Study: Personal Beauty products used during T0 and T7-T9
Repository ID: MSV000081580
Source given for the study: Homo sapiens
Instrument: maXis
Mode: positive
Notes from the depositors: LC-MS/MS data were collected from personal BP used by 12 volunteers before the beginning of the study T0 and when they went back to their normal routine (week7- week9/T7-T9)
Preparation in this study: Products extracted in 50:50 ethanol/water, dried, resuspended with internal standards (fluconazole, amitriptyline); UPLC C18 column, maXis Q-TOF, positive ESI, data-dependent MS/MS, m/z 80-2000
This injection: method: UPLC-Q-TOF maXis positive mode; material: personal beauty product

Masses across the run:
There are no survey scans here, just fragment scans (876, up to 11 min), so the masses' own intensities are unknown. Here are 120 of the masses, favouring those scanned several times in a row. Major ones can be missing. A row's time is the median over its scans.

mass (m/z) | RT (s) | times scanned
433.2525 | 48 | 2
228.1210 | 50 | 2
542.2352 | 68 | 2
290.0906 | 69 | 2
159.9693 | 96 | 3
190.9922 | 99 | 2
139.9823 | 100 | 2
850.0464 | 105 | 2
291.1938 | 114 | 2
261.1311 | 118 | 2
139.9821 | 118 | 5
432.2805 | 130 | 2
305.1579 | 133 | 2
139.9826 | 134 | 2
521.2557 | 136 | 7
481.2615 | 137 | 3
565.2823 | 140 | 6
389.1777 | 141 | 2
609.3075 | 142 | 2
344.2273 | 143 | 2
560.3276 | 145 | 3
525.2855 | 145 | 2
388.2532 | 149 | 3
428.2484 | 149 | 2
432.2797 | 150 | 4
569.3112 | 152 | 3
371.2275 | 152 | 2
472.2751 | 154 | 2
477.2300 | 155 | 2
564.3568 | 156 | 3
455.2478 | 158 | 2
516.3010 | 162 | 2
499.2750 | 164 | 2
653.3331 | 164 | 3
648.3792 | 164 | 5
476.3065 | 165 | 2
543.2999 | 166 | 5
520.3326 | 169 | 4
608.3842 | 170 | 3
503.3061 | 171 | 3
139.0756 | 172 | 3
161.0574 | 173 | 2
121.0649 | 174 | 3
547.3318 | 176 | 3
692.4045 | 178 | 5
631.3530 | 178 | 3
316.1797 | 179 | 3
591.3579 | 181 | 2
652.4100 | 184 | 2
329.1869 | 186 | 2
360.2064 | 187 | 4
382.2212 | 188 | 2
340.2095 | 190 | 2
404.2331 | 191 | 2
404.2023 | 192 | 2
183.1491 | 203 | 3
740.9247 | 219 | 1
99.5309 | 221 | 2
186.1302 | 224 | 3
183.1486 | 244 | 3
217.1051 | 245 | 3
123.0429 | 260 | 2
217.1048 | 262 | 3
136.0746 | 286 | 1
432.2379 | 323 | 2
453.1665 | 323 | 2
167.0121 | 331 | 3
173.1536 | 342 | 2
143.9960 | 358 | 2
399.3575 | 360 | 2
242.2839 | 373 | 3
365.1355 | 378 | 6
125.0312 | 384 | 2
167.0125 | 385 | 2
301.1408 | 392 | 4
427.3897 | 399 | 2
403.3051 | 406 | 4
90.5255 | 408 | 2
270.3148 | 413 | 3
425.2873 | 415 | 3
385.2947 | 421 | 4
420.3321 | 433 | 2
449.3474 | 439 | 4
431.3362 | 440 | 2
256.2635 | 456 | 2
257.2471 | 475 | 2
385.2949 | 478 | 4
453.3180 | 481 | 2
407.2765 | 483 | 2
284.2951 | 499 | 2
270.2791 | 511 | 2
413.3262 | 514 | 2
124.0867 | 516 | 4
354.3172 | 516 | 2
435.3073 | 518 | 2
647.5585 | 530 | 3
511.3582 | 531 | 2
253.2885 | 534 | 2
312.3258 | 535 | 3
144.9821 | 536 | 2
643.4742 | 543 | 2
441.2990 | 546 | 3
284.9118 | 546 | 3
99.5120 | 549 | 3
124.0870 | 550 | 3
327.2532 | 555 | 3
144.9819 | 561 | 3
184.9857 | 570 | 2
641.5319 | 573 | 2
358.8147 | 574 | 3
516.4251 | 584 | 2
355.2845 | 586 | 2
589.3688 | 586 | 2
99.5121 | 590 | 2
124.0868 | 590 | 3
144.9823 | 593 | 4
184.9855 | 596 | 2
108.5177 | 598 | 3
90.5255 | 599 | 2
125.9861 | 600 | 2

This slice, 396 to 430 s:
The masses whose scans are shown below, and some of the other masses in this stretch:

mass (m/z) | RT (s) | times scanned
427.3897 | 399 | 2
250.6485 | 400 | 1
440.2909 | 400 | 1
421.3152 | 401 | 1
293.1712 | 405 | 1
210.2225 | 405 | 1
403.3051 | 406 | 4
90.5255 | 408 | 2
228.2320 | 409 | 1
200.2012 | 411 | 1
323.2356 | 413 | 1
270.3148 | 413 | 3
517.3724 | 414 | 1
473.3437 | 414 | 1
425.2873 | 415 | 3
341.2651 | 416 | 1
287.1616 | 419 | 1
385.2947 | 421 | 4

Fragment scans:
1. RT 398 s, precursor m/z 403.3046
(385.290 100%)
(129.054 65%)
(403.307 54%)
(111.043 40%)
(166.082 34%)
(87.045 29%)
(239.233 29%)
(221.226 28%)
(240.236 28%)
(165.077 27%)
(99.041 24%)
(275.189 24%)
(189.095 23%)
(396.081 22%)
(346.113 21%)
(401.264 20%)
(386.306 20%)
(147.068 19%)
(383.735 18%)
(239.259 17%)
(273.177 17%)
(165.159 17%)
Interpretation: Ion formula probably C22H43O6+.

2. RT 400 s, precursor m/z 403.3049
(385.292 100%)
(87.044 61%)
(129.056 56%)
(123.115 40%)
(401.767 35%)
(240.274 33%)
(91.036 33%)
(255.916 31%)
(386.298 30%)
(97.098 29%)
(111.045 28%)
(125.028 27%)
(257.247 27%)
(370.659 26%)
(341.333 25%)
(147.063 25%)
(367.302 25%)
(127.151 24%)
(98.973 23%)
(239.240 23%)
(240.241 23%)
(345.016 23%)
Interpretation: Ion formula probably C22H43O6+. Much of the strong signal is not assigned to this ion.

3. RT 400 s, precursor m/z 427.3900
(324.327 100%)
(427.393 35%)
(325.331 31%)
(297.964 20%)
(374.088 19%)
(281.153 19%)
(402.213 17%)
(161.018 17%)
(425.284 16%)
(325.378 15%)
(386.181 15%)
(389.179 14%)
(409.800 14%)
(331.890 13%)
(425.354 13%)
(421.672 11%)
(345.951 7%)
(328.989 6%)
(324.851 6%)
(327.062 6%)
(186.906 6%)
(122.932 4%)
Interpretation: Ion formula C25H51N2O3+; adduct and structure open. A better scan would help confirm this.

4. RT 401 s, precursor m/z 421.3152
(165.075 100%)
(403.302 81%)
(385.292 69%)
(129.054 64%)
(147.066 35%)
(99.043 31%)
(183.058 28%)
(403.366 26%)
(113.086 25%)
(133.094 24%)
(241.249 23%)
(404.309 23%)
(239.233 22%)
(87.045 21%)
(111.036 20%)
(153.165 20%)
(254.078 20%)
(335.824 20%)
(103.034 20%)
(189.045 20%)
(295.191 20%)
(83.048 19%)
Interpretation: Ion formula probably C22H45O7+. Much of the strong signal is not assigned to this ion.

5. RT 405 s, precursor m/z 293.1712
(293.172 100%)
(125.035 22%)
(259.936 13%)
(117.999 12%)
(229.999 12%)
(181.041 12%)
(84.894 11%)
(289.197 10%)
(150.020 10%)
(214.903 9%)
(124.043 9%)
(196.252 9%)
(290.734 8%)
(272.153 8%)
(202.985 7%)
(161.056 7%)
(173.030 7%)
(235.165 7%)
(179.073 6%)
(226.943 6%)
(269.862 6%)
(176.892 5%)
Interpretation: Ion formula probably C15H26NaO4+. Another ion of the same compound would help confirm this.

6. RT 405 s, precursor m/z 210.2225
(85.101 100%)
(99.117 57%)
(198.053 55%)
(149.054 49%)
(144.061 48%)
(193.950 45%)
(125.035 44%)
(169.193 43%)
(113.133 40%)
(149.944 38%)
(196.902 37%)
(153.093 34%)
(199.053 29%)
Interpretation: Ion formula probably C14H28N+. Much of the strong signal is not assigned to this ion.

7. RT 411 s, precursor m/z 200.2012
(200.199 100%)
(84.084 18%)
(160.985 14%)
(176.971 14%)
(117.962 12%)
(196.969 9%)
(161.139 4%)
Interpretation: Ion formula probably C12H26NO+. A better scan would help confirm this.

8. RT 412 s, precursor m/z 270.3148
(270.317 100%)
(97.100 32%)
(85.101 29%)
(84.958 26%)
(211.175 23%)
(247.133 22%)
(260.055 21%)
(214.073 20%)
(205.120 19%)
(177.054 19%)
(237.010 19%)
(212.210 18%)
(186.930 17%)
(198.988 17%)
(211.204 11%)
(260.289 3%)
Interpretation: Ion formula probably C18H40N+. Much of the strong signal is not assigned to this ion.

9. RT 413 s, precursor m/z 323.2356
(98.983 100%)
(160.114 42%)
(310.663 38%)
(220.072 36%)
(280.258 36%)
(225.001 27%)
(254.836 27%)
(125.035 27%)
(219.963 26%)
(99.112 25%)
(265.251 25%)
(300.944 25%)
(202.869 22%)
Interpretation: Ion formula probably C16H36O4P+. Much of the strong signal is not assigned to this ion.

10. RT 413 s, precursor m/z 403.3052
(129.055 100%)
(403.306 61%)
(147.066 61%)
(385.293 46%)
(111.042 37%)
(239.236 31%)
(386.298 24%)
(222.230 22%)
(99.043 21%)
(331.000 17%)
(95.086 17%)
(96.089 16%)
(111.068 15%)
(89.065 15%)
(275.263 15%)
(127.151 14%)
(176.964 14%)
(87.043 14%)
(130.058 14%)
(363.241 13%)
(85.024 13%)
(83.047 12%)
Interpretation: Ion formula probably C22H43O6+.

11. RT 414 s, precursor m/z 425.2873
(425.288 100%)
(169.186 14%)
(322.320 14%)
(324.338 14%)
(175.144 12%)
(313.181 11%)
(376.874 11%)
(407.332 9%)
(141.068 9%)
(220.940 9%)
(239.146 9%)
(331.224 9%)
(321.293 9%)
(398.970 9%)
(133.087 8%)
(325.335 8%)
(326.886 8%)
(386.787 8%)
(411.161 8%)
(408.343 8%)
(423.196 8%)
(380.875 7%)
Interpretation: Ion formula probably C22H42NaO6+. Another ion of the same compound would help confirm this.

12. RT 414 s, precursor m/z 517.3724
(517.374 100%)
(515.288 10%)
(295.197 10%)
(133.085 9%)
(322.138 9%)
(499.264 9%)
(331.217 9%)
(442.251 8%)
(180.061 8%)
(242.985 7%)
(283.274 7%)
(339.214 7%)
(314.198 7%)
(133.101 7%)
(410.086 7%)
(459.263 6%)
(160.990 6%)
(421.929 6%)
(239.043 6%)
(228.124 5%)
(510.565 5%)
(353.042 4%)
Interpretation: Ion formula C26H54NaO8+; adduct and structure open. Another ion of the same compound would help confirm this.

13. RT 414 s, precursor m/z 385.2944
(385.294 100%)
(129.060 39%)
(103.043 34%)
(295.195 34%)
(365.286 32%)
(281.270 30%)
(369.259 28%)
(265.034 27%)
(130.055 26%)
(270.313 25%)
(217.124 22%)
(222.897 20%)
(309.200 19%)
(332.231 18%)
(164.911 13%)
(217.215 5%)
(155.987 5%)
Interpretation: Ion formula probably C22H41O5+. Another ion of the same compound would help confirm this. Much of the strong signal is not assigned to this ion.

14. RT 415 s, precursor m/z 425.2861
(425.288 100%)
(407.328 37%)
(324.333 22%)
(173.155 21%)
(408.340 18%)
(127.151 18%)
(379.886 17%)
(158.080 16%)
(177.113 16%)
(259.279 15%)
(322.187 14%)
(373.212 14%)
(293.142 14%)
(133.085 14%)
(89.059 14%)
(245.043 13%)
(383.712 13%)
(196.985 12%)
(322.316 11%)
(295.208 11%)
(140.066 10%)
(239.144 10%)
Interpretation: Ion formula probably C22H42NaO6+. Another ion of the same compound would help confirm this.

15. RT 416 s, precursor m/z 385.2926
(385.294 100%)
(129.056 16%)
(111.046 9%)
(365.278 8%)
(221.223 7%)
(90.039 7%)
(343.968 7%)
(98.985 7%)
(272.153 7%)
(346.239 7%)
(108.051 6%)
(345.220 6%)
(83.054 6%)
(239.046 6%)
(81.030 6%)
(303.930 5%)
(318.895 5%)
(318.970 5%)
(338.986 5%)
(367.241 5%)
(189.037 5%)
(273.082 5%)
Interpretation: Ion formula probably C22H41O5+. A better scan would help confirm this.

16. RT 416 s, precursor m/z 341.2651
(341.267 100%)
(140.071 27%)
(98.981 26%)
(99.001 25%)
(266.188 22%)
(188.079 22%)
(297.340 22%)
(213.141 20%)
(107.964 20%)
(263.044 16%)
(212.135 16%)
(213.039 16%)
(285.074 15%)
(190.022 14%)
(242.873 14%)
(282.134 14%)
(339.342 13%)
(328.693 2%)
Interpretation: Ion formula probably C18H38NaO4+. Another ion of the same compound would help confirm this. Much of the strong signal is not assigned to this ion.

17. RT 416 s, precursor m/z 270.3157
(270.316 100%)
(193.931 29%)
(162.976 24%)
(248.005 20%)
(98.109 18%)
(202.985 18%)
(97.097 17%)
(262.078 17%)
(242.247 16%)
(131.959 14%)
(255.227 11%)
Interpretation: Ion formula probably C18H40N+. Much of the strong signal is not assigned to this ion.

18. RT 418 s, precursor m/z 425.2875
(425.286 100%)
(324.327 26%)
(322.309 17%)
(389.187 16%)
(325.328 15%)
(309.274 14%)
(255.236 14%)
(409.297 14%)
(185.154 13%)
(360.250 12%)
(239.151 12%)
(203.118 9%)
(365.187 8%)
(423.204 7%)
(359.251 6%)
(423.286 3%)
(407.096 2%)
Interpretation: Ion formula C22H42NaO6+; adduct and structure open. Another ion of the same compound would help confirm this.

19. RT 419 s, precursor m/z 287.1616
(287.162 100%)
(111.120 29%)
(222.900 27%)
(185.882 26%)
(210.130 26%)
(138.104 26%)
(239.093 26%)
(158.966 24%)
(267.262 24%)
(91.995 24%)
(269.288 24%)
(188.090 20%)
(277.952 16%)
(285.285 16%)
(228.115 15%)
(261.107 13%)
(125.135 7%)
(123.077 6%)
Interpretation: Ion formula probably C16H24NaO3+. Another ion of the same compound would help confirm this. Much of the strong signal is not assigned to this ion.

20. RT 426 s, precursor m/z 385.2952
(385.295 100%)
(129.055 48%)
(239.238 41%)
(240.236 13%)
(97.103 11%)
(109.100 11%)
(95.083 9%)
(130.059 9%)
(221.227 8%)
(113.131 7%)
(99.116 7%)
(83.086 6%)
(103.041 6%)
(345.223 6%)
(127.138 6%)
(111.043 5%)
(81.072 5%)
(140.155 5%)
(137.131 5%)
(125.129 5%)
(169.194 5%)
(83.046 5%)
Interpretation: Ion formula probably C22H41O5+.
Ranked candidates:
  Span 40, CCCCCCCCCCCCCCCC(=O)OCC(O)C1OCC(O)C1O as [M+H-H2O]+ (0.08)
  2,3,4,5,6-pentahydroxyhexyl hexadecanoate, CCCCCCCCCCCCCCCC(=O)OCC(O)C(O)C(O)C(O)CO as [M+H-2H2O]+ (0.04)
  none of these (0.88)
Peak formulas, by exact mass:
  83.086 C6H11+
  99.116 C7H15+
  109.100 C8H13+
  111.043 C6H7O2+
  129.055 C6H9O3+
  137.131 C10H17+
  169.194 C12H25+
  221.227 C16H29+
  239.238 C16H31O+
  385.295 C22H41O5+ (precursor)

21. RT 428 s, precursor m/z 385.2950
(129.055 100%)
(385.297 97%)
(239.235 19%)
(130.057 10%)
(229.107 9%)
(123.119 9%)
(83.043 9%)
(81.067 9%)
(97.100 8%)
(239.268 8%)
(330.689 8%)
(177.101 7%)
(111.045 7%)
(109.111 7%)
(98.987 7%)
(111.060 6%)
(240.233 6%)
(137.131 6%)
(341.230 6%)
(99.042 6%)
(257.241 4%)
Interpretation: Ion formula probably C22H41O5+.
Ranked candidates for C22H42O6 [M+H-H2O]+:
  Span 40, CCCCCCCCCCCCCCCC(=O)OCC(O)C1OCC(O)C1O (0.10)
  none of these (0.90)
Peak formulas, by exact mass:
  111.045 C6H7O2+
  129.055 C6H9O3+
  137.131 C10H17+
  229.107 C11H17O5+
  239.235 C16H31O+
  341.230 C19H33O5+ (C3H8 lost)
  385.297 C22H41O5+ (precursor)

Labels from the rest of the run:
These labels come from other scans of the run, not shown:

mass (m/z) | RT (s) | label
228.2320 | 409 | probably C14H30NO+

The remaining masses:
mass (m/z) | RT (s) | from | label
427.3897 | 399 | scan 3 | probably C25H51N2O3+
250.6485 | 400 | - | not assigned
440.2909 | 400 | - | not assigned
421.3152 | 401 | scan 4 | tentatively C22H45O7+ (the spectrum may be mixed)
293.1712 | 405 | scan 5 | tentatively C15H26NaO4+
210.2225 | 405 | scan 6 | tentatively C14H28N+ (the spectrum may be mixed)
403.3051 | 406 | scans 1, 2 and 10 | tentatively C22H43O6+
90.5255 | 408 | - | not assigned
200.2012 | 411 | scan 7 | tentatively C12H26NO+
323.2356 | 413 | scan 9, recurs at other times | tentatively C16H36O4P+ (the spectrum may be mixed) (perhaps background, or a peak's tail)
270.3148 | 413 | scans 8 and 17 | tentatively C18H40N+ (the spectrum may be mixed)
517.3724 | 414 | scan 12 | probably C26H54NaO8+
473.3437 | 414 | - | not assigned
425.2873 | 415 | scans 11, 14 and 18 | tentatively C22H42NaO6+
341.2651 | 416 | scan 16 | tentatively C18H38NaO4+ (the spectrum may be mixed)
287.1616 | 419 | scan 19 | tentatively C16H24NaO3+ (the spectrum may be mixed)
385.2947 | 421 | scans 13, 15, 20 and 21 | tentatively C22H41O5+ (the spectrum may be mixed)